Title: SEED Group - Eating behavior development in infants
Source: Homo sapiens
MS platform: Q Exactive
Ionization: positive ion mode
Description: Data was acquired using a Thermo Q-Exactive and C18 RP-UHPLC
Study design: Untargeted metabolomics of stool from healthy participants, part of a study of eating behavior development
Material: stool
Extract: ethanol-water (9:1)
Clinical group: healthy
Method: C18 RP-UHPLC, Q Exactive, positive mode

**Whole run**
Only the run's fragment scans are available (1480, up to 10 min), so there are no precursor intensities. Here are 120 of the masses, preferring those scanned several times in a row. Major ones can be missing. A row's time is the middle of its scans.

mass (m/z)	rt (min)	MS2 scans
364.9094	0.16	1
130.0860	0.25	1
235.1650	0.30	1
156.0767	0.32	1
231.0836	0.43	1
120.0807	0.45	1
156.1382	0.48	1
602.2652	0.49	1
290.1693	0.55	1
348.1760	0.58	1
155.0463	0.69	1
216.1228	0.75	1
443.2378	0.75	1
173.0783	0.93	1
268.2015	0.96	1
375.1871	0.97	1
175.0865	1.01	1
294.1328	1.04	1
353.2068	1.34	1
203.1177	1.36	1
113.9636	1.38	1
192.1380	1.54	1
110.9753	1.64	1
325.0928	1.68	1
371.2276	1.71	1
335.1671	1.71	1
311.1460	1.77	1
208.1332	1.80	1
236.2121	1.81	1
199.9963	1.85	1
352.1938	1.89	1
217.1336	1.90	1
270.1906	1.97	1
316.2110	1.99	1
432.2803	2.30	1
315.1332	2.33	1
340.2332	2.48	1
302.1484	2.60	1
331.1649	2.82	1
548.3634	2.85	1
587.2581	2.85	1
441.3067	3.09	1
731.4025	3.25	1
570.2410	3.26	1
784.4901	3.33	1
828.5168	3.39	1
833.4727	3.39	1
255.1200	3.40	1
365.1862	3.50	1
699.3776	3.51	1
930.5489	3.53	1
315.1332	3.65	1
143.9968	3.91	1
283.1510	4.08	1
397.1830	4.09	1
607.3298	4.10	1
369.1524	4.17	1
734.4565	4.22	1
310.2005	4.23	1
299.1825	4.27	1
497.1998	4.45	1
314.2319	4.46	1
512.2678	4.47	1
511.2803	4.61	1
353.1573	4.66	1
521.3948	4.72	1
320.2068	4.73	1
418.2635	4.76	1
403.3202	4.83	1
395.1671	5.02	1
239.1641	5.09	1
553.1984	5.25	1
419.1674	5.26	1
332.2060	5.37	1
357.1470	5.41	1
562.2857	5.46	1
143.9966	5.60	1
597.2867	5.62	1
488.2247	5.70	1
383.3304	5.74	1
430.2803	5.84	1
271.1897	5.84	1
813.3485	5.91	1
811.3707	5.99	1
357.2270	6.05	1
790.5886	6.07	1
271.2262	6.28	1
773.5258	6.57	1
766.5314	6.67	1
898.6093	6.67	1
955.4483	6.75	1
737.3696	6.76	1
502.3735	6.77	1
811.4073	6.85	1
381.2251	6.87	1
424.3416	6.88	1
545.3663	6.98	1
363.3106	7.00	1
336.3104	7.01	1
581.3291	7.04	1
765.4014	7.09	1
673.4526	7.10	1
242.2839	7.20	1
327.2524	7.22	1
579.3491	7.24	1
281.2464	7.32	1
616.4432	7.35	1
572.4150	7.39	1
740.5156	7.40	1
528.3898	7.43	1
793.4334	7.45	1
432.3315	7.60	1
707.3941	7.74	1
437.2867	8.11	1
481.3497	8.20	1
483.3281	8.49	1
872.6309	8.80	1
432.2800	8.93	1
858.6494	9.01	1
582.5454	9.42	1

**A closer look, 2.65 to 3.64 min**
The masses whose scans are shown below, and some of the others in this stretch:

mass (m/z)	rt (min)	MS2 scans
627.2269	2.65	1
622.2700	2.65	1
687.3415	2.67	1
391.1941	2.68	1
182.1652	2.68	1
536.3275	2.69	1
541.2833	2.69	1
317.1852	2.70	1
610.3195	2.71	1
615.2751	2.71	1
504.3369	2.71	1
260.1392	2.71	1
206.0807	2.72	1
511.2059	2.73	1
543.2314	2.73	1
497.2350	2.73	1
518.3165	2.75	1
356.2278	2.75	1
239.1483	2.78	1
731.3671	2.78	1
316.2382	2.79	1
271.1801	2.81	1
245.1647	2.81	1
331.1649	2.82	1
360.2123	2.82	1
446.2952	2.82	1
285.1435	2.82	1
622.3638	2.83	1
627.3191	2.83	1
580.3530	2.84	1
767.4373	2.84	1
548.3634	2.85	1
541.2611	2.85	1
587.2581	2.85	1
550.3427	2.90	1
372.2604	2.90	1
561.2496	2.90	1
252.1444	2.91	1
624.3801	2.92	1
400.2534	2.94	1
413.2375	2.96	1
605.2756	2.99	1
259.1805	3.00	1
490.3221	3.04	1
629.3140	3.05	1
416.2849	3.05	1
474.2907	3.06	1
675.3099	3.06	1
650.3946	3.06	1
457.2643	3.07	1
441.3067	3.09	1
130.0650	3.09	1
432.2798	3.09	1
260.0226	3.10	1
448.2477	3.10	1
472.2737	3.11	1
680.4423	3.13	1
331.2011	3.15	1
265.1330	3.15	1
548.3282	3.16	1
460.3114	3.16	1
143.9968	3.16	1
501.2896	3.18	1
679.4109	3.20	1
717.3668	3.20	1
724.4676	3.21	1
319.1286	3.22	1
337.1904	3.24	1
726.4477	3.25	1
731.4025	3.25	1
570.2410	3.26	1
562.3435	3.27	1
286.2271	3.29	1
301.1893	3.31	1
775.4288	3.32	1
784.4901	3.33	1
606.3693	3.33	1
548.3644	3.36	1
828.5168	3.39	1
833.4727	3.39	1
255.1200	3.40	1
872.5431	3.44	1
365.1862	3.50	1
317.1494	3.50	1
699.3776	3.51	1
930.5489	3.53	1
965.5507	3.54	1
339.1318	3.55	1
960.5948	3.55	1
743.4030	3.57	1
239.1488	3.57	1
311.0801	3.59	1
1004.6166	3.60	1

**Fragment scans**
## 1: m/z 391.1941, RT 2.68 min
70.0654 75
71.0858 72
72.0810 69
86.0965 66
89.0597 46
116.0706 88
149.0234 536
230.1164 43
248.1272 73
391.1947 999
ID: Likely formula C17H28N4O5 ([M+Na]+, ion C17H28N4NaO5+). This ion alone may not settle the call. Estimated probability 0.75.

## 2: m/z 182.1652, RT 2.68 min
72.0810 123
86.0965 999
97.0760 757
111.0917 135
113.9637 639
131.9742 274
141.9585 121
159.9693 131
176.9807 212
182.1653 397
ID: Tentative composition C10H20N3+. This ion alone may not settle the call. Estimated probability 0.87.

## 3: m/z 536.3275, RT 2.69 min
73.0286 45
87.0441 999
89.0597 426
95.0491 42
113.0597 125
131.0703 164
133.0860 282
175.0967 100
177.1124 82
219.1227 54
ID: Likely formula C22H46O13 ([M+NH4]+, ion C22H50NO13+). Estimated probability 0.84. Likely class: Organooxygen compounds.

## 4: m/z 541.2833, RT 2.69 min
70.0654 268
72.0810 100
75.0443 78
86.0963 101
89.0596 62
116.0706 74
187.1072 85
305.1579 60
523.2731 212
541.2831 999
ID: Elutes with scan 3, and together they fit one molecule, C22H46O13, as [M+NH4]+ there and [M+Na]+ here. From this scan alone: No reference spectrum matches. Candidate ion formulas, none certain: C29H41N4O4S+, score 0.32. Precursor loses H2O to 523.2731. Low-mass fragments fit 116.0706 C5H10NO2+, 86.0963 C5H12N+, 75.0443 C3H7O2+, 72.0810 C4H10N+, 70.0654 C4H8N+. Possible markers: 86.0963 (leucine or isoleucine immonium), 70.0654 (proline immonium).

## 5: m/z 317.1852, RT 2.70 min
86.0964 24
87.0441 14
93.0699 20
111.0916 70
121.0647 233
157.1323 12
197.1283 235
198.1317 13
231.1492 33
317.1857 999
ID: Tentative composition C18H25N2O3+. Estimated probability 0.51.

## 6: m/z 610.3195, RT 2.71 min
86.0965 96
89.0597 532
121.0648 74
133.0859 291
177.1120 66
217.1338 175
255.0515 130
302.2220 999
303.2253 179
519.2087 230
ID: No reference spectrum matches. No formula scored well. Low-mass fragments fit 121.0648 C8H9O+, 89.0597 C4H9O2+, 86.0965 C5H12N+. Possible markers: 89.0597 (polyethylene glycol unit).

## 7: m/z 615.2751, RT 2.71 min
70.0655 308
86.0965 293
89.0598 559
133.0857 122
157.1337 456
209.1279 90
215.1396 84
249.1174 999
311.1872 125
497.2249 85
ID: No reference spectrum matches. No formula scored well. Low-mass fragments fit 157.1337 C8H17N2O+, 89.0598 C4H9O2+, 86.0965 C5H12N+, 70.0655 C4H8N+. Possible markers: 89.0598 (polyethylene glycol unit), 86.0965 (leucine or isoleucine immonium), 70.0655 (proline immonium).

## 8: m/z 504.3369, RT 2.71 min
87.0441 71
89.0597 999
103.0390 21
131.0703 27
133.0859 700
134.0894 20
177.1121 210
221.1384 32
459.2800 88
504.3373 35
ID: Peaks explained: 459.2800 C20H43O11+, 177.1121 C8H17O4+, 89.0597 C4H9O2+. Tentatively CCOCCOCCOCCOCCOCCOCCOCCOCCOCCOCCO (C22H46O11, [M+NH4]+). Estimated probability 0.64. Likely class: Organooxygen compounds.
Chance of each structure for C22H46O11 [M+NH4]+:
CCOCCOCCOCCOCCOCCOCCOCCOCCOCCOCCO: 0.64
OCCOCCOCCOCCOCCCCOCCOCCOCCOCCOCCO: 0.03
something else: 0.33

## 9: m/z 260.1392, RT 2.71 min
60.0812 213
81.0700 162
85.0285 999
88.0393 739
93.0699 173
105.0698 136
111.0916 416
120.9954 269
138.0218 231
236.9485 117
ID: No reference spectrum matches. Candidate ion formulas, none certain: C14H18N3O2+, score 0.63. If right, neutral C14H17N3O2, [M+H]+. Under C14H18N3O2+: fragments: 88.0393 C3H6NO2+, 85.0285 C4H5O2+.

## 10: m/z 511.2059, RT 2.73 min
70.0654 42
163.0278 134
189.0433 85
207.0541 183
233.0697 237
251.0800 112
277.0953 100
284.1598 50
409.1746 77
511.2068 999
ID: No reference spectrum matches. No formula scored well. Low-mass fragments fit 70.0654 C4H8N+. Possible markers: 70.0654 (proline immonium).

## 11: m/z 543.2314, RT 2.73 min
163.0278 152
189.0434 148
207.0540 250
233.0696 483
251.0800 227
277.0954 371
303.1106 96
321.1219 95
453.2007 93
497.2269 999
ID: Tentative composition C26H36N2NaO9+. This ion alone may not settle the call. Estimated probability 0.71.

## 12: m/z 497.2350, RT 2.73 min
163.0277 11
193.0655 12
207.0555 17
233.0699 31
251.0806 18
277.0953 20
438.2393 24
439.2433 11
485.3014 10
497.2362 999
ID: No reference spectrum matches. No formula scored well.

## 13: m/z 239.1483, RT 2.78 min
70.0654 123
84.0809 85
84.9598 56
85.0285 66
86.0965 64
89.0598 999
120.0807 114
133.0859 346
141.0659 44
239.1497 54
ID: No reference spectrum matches. No formula scored well. Low-mass fragments fit 120.0807 C8H10N+, 89.0598 C4H9O2+, 86.0965 C5H12N+, 84.0809 C5H10N+, 70.0654 C4H8N+. Possible markers: 89.0598 (polyethylene glycol unit).

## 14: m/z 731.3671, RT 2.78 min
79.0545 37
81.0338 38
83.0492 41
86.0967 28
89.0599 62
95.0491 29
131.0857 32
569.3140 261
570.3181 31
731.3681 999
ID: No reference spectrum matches. No formula scored well. Precursor loses C6H10O5 to 569.3140. Low-mass fragments fit 131.0857 C10H11+, 89.0599 C4H9O2+, 83.0492 C5H7O+, 81.0338 C5H5O+, 79.0545 C6H7+. Possible markers: 89.0599 (polyethylene glycol unit).

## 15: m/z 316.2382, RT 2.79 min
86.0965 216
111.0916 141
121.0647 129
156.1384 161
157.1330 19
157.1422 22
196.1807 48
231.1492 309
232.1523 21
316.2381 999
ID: Fragments: 231.1492 C14H19N2O+, 86.0965 C5H12N+. Tentative composition C19H30N3O+. Estimated probability 0.87.

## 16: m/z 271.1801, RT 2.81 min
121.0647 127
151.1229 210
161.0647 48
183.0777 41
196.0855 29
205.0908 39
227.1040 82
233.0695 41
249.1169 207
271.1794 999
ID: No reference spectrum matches. No formula scored well. Low-mass fragments fit 151.1229 C9H15N2+, 121.0647 C8H9O+.

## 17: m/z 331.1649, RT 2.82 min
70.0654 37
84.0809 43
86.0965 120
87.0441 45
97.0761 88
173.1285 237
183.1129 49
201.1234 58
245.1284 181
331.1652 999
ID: Likely formula C18H22N2O4 ([M+H]+, ion C18H23N2O4+). This scan alone may not settle the call. Estimated probability 0.90.

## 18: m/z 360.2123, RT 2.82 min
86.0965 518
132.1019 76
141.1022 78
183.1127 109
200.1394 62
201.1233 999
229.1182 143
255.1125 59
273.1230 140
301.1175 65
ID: Assigned product ions: 201.1233 C9H17N2O3+, 86.0965 C5H12N+. Likely formula C16H29N3O6 ([M+H]+, ion C16H30N3O6+). Estimated probability 0.97. Likely class: Polypeptides.
Chance of each structure for C16H29N3O6 [M+H]+:
Asp-Ile-Ile, CCC(C)C(NC(=O)C(NC(=O)C(N)CC(=O)O)C(C)CC)C(=O)O: 0.11
Asp-Leu-Ile, CCC(C)C(NC(=O)C(CC(C)C)NC(=O)C(N)CC(=O)O)C(=O)O: 0.08
Asp-Leu-Leu, CC(C)CC(NC(=O)C(CC(C)C)NC(=O)C(N)CC(=O)O)C(=O)O: 0.07
Asp-Ile-Leu, CCC(C)C(NC(=O)C(N)CC(=O)O)C(=O)NC(CC(C)C)C(=O)O: 0.07
something else: 0.67

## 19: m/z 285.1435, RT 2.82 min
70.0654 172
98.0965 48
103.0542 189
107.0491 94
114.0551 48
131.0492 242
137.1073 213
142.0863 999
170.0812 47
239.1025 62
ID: Assigned product ions: 142.0863 C7H12NO2+, 131.0492 C9H7O+. Tentative composition C13H21N2O5+. Estimated probability 0.58. Likely class: Carboxylic acids and derivatives.

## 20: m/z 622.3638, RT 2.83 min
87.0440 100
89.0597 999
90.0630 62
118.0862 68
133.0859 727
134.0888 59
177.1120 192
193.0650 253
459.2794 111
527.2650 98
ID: Fragments: 193.0650 C14H9O+, 177.1120 C8H17O4+, 89.0597 C4H9O2+. Likely formula C26H52O15 ([M+NH4]+, ion C26H56NO15+). Estimated probability 0.83.
Chance of each structure for C26H52O15 [M+NH4]+:
CC1OC(OCCOCCOCCOCCOCCOCCOCCOCCOCCOCCO)C(O)C(O)C1O (in silico): 0.08
O=C(CO)OCCOCCOCCOCCOCCOCCOCCOCCOCCOCCOCCOCCO: 0.04
O=C(CCOCCOCCOCCOCCOCCOCCOCCOCCOCCOCCO)OCC(O)CO (in silico): 0.03
something else: 0.85

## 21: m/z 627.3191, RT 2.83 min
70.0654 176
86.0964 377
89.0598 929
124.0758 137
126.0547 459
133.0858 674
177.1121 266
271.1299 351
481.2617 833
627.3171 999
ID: Comes out with scan 20, and the two masses fit one molecule, C26H52O15, as [M+NH4]+ there and [M+Na]+ here. From this scan alone: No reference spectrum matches. No formula scored well. Precursor loses C6H10O4 to 481.2617. Low-mass fragments fit 124.0758 C7H10NO+, 89.0598 C4H9O2+, 86.0964 C5H12N+, 70.0654 C4H8N+. Possible markers: 89.0598 (polyethylene glycol unit), 86.0964 (leucine or isoleucine immonium), 70.0654 (proline immonium).

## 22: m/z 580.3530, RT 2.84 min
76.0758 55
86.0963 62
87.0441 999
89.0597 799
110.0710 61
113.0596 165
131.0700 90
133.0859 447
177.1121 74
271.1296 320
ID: Fragment formulas: 131.0700 C6H11O3+, 113.0596 C6H9O2+, 89.0597 C4H9O2+, 87.0441 C4H7O2+. Tentative composition C24H54NO14+. Estimated probability 0.66. Likely class: Organooxygen compounds.
Chance of each structure for C24H50O14 [M+NH4]+:
OCCOCCOCCOCCOCCOCCOCCOCCOCCOCCOCCOCCOO: 0.20
OCCOCCOCCOCCOCCOCCOOCCOCCOCCOCCOCCOCCO: 0.04
something else: 0.76

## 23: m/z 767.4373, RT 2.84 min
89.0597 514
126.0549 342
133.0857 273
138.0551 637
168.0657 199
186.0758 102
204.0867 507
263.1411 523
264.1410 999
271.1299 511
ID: Tentative composition C32H67N2O18+. This ion alone may not settle the call. Estimated probability 0.88.

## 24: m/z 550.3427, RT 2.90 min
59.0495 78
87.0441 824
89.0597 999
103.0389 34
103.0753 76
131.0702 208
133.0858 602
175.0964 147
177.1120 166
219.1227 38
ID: Fragments: 177.1120 C8H17O4+, 175.0964 C8H15O4+, 131.0702 C6H11O3+, 89.0597 C4H9O2+, 87.0441 C4H7O2+, 59.0495 C3H7O+. Likely formula C23H48O13 ([M+NH4]+, ion C23H52NO13+). Estimated probability 0.88.

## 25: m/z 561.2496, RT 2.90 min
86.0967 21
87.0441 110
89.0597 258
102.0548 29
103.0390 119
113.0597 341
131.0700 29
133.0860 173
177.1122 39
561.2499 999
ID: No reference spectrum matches. Candidate ion formulas, none certain: C21H41N2O15+, score 0.62. Under C21H41N2O15+: assigned product ions: 177.1122 C8H17O4+, 131.0700 C6H11O3+, 113.0597 C6H9O2+, 103.0390 C4H7O3+, 89.0597 C4H9O2+, 87.0441 C4H7O2+.

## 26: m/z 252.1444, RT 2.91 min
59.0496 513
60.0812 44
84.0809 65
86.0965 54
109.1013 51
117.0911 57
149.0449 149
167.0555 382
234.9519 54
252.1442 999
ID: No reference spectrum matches. Candidate ion formulas, none certain: C11H26NOS2+, score 0.09. Low-mass fragments fit 117.0911 C6H13O2+, 86.0965 C5H12N+, 84.0809 C5H10N+, 60.0812 C3H10N+, 59.0496 C3H7O+.

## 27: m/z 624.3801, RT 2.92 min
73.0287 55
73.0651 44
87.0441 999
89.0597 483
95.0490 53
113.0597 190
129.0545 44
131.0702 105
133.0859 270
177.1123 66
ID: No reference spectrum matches. No formula scored well. Low-mass fragments fit 131.0702 C6H11O3+, 113.0597 C6H9O2+, 89.0597 C4H9O2+, 87.0441 C4H7O2+, 73.0287 C3H5O2+. Possible markers: 89.0597 (polyethylene glycol unit).

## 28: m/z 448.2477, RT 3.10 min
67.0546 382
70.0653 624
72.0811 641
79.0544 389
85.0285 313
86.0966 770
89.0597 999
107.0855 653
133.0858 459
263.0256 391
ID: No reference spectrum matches. Candidate ion formulas, none certain: C20H38N3O6S+, score 0.09. Low-mass fragments fit 107.0855 C8H11+, 89.0597 C4H9O2+, 86.0966 C5H12N+, 72.0811 C4H10N+, 70.0653 C4H8N+. Possible markers: 89.0597 (polyethylene glycol unit), 86.0966 (leucine or isoleucine immonium), 70.0653 (proline immonium).

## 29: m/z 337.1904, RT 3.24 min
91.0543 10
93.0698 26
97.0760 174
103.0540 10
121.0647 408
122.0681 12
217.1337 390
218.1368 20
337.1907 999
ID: Composition C21H25N2O2+; not identified further. Estimated probability 0.99.

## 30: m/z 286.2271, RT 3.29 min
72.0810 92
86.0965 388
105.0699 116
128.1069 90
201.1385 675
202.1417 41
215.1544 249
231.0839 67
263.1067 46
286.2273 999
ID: Fragments: 215.1544 C14H19N2+, 201.1385 C13H17N2+, 105.0699 C8H9+, 86.0965 C5H12N+. Tentative composition C18H28N3+. Estimated probability 0.81.

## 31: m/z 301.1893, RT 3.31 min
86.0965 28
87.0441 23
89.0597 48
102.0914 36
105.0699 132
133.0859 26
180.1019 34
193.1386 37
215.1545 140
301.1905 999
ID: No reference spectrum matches. No formula scored well. Low-mass fragments fit 105.0699 C8H9+, 102.0914 C5H12NO+, 89.0597 C4H9O2+, 87.0441 C4H7O2+, 86.0965 C5H12N+. Possible markers: 89.0597 (polyethylene glycol unit), 86.0965 (leucine or isoleucine immonium).

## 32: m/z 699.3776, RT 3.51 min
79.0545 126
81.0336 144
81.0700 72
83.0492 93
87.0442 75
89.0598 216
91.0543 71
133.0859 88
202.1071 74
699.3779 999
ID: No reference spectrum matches. No formula scored well. Low-mass fragments fit 89.0598 C4H9O2+, 87.0442 C4H7O2+, 83.0492 C5H7O+, 81.0336 C5H5O+, 79.0545 C6H7+. Possible markers: 89.0598 (polyethylene glycol unit).

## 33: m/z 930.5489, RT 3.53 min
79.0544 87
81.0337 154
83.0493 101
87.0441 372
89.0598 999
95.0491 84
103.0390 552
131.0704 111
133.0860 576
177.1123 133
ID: Tentative composition C42H76N9O14+. This ion alone may not settle the call. Estimated probability 0.54.

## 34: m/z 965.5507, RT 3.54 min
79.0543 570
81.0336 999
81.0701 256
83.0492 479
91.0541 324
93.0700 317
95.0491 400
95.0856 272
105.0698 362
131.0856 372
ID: Likely formula C22H42O11 ([2M+H]+, ion C44H85O22+). This ion alone may not settle the call. Estimated probability 0.78.

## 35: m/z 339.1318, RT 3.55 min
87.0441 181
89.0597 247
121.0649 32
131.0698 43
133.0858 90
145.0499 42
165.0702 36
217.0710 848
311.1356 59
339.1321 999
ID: Likely formula C17H20N2O4 ([M+Na]+, ion C17H20N2NaO4+). This ion alone may not settle the call. Estimated probability 0.76.

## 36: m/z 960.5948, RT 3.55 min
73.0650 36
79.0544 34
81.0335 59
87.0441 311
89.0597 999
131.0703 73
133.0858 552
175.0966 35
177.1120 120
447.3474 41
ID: [M+NH4]+ of C42H86O22, probably OCCOCCOCCOCCOCCOCCOCCOCCOCCOCCOCCOCCOCCOCCOCCOCCOCCOCCOCCOCCOCCO. This scan alone may not settle the call. Estimated probability 0.72.
Chance of each structure for C42H86O22 [M+NH4]+:
OCCOCCOCCOCCOCCOCCOCCOCCOCCOCCOCCOCCOCCOCCOCCOCCOCCOCCOCCOCCOCCO: 0.72
something else: 0.28

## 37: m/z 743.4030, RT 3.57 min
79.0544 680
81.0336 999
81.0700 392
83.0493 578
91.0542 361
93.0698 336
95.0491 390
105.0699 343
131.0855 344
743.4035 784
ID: Likely formula C32H64O17 ([M+Na]+, ion C32H64NaO17+). Estimated probability 0.89. Likely class: Organooxygen compounds. This ion alone may not settle the call.

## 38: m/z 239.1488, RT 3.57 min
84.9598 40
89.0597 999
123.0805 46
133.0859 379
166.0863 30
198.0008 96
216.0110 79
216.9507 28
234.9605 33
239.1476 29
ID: Fragment formulas: 123.0805 C8H11O+, 89.0597 C4H9O2+. [M+H]+ of C10H22O6, probably pentaethylene glycol, OCCOCCOCCOCCOCCO. Estimated probability 0.86. Likely class: Organooxygen compounds.
Chance of each structure for C10H22O6 [M+H]+:
pentaethylene glycol, OCCOCCOCCOCCOCCO: 0.86
something else: 0.14

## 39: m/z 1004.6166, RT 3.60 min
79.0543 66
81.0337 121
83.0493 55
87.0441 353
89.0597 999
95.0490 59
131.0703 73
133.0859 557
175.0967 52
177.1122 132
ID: Fragments: 89.0597 C4H9O2+, 87.0441 C4H7O2+. [M+NH4]+ of C44H90O23, probably OCCOCCOCCOCCOCCOCCOCCOCCOCCOCCOCCOCCOCCOCCOCCOCCOCCOCCOCCOCCOCCOCCO. Estimated probability 0.72. Likely class: Organooxygen compounds.
Chance of each structure for C44H90O23 [M+NH4]+:
OCCOCCOCCOCCOCCOCCOCCOCCOCCOCCOCCOCCOCCOCCOCCOCCOCCOCCOCCOCCOCCOCCO: 0.72
something else: 0.28

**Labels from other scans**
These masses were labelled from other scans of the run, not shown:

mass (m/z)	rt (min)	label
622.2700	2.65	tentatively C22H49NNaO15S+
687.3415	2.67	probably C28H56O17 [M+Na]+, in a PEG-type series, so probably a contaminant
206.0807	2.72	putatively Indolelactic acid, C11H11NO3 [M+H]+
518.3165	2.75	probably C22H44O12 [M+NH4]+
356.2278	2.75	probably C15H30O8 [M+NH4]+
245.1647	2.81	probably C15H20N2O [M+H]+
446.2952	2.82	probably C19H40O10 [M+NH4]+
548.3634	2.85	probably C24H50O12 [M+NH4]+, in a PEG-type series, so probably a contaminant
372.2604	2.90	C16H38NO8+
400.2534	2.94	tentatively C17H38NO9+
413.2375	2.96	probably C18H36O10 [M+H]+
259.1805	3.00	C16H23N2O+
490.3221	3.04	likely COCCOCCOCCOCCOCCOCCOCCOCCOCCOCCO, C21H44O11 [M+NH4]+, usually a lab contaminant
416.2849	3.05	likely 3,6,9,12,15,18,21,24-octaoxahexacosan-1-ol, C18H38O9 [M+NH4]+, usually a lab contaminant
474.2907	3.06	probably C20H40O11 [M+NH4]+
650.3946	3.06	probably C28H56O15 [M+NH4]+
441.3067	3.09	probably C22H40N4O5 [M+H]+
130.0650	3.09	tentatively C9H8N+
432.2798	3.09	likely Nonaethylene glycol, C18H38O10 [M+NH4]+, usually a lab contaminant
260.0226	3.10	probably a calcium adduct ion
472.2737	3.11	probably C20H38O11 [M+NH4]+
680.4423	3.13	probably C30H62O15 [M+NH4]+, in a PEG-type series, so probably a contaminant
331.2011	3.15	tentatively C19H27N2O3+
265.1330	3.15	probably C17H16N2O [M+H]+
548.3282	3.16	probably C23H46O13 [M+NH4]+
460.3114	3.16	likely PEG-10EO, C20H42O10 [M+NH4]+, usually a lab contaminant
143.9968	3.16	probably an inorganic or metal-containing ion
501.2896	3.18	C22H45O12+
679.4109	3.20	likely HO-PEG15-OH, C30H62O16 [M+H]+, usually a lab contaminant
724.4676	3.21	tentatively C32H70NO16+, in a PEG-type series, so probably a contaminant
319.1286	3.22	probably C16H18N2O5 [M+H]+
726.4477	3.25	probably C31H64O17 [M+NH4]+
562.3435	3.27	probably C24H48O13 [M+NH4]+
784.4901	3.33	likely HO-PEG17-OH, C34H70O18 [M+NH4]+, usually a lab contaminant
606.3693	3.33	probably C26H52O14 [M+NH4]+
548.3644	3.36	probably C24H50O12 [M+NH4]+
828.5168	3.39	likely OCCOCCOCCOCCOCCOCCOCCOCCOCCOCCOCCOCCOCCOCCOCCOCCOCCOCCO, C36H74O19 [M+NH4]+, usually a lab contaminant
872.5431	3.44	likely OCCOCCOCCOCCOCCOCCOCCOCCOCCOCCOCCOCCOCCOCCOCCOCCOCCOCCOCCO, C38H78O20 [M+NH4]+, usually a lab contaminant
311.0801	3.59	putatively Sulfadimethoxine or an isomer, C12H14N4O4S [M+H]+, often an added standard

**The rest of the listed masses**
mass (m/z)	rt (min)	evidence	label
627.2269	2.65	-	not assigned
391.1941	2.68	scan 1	probably C17H28N4O5 [M+Na]+
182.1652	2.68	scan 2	tentatively C10H20N3+
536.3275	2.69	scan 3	probably C22H46O13 [M+NH4]+, in a PEG-type series, so probably a contaminant
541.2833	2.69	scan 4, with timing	probably [M+Na]+ of the molecule that gives 536.3275 (C22H46O13), in a PEG-type series, so probably a contaminant
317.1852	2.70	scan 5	tentatively C18H25N2O3+
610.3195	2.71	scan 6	not assigned
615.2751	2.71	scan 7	not assigned
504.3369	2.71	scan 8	tentatively CCOCCOCCOCCOCCOCCOCCOCCOCCOCCOCCO, C22H46O11 [M+NH4]+, usually a lab contaminant
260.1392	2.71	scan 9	not assigned
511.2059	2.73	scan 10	not assigned
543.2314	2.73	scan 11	tentatively C26H36N2NaO9+
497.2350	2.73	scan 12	not assigned
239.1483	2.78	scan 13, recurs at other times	not assigned (perhaps background, or a peak's tail)
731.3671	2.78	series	likely an ethoxylated polymer, in a series 44.026 Da apart in neutral mass
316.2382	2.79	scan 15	tentatively C19H30N3O+
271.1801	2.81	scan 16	not assigned
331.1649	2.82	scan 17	probably C18H22N2O4 [M+H]+
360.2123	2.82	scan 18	probably C16H29N3O6 [M+H]+
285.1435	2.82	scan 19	tentatively C13H21N2O5+
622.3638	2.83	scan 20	probably C26H52O15 [M+NH4]+
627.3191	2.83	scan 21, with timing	probably [M+Na]+ of the molecule that gives 622.3638 (C26H52O15)
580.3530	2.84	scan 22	tentatively C24H54NO14+, in a PEG-type series, so probably a contaminant
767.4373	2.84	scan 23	tentatively C32H67N2O18+
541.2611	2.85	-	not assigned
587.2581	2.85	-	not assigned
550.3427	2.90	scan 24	probably C23H48O13 [M+NH4]+, in a PEG-type series, so probably a contaminant
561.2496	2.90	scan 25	not assigned
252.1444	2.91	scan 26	not assigned
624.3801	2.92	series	likely an ethoxylated polymer, in a series 44.026 Da apart in neutral mass
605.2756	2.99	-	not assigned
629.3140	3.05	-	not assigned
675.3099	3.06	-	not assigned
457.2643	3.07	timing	probably [M+H]+ of the molecule that gives 474.2907 (C20H40O11)
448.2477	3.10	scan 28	not assigned
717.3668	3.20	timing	probably [M+K]+ of the molecule that gives 679.4109 (likely HO-PEG15-OH), usually a lab contaminant
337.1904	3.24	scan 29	C21H25N2O2+
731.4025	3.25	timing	probably [M+Na]+ of the molecule that gives 726.4477 (C31H64O17)
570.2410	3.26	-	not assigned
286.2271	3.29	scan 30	tentatively C18H28N3+
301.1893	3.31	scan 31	not assigned
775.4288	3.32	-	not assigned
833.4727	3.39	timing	probably [M+Na]+ of the molecule that gives 828.5168 (C36H74O19), usually a lab contaminant
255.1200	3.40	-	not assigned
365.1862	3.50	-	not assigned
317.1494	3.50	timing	probably [M+H]+ of the molecule that gives 339.1318 (C17H20N2O4)
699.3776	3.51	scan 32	not assigned
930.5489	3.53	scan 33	tentatively C42H76N9O14+
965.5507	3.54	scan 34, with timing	probably C22H42O11 [2M+H]+, though it may just be [M+Na]+ of the molecule that gives 960.5948 (C42H86O22), usually a lab contaminant
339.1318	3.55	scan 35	probably C17H20N2O4 [M+Na]+
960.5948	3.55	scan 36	likely OCCOCCOCCOCCOCCOCCOCCOCCOCCOCCOCCOCCOCCOCCOCCOCCOCCOCCOCCOCCOCCO, C42H86O22 [M+NH4]+, usually a lab contaminant
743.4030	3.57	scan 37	probably C32H64O17 [M+Na]+
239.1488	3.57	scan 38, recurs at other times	likely pentaethylene glycol, C10H22O6 [M+H]+, usually a lab contaminant (perhaps background, or a peak's tail)
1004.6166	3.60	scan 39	likely OCCOCCOCCOCCOCCOCCOCCOCCOCCOCCOCCOCCOCCOCCOCCOCCOCCOCCOCCOCCOCCOCCO, C44H90O23 [M+NH4]+, usually a lab contaminant

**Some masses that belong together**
- At 2.69 min, 2 masses probably come from one molecule, C22H46O13, in a PEG-type series, so probably a contaminant: 536.3275 [M+NH4]+ and 541.2833 [M+Na]+.
- At 2.83 min, 2 masses probably come from one molecule, C26H52O15: 622.3638 [M+NH4]+ and 627.3191 [M+Na]+.
- At 3.06 min, 2 masses probably come from one molecule, C20H40O11: 474.2907 [M+NH4]+ and 457.2643 [M+H]+.
- At 3.20 min, 2 masses probably come from one molecule, likely HO-PEG15-OH (C30H62O16), usually a lab contaminant: 679.4109 [M+H]+ and 717.3668 [M+K]+.
- At 3.25 min, 2 masses probably come from one molecule, C31H64O17: 726.4477 [M+NH4]+ and 731.4025 [M+Na]+.
- At 3.39 min, 2 masses probably come from one molecule, likely OCCOCCOCCOCCOCCOCCOCCOCCOCCOCCOCCOCCOCCOCCOCCOCCOCCOCCO (C36H74O19), usually a lab contaminant: 828.5168 [M+NH4]+ and 833.4727 [M+Na]+.
- At 3.55 min, 2 masses probably come from one molecule, C17H20N2O4: 339.1318 [M+Na]+ and 317.1494 [M+H]+.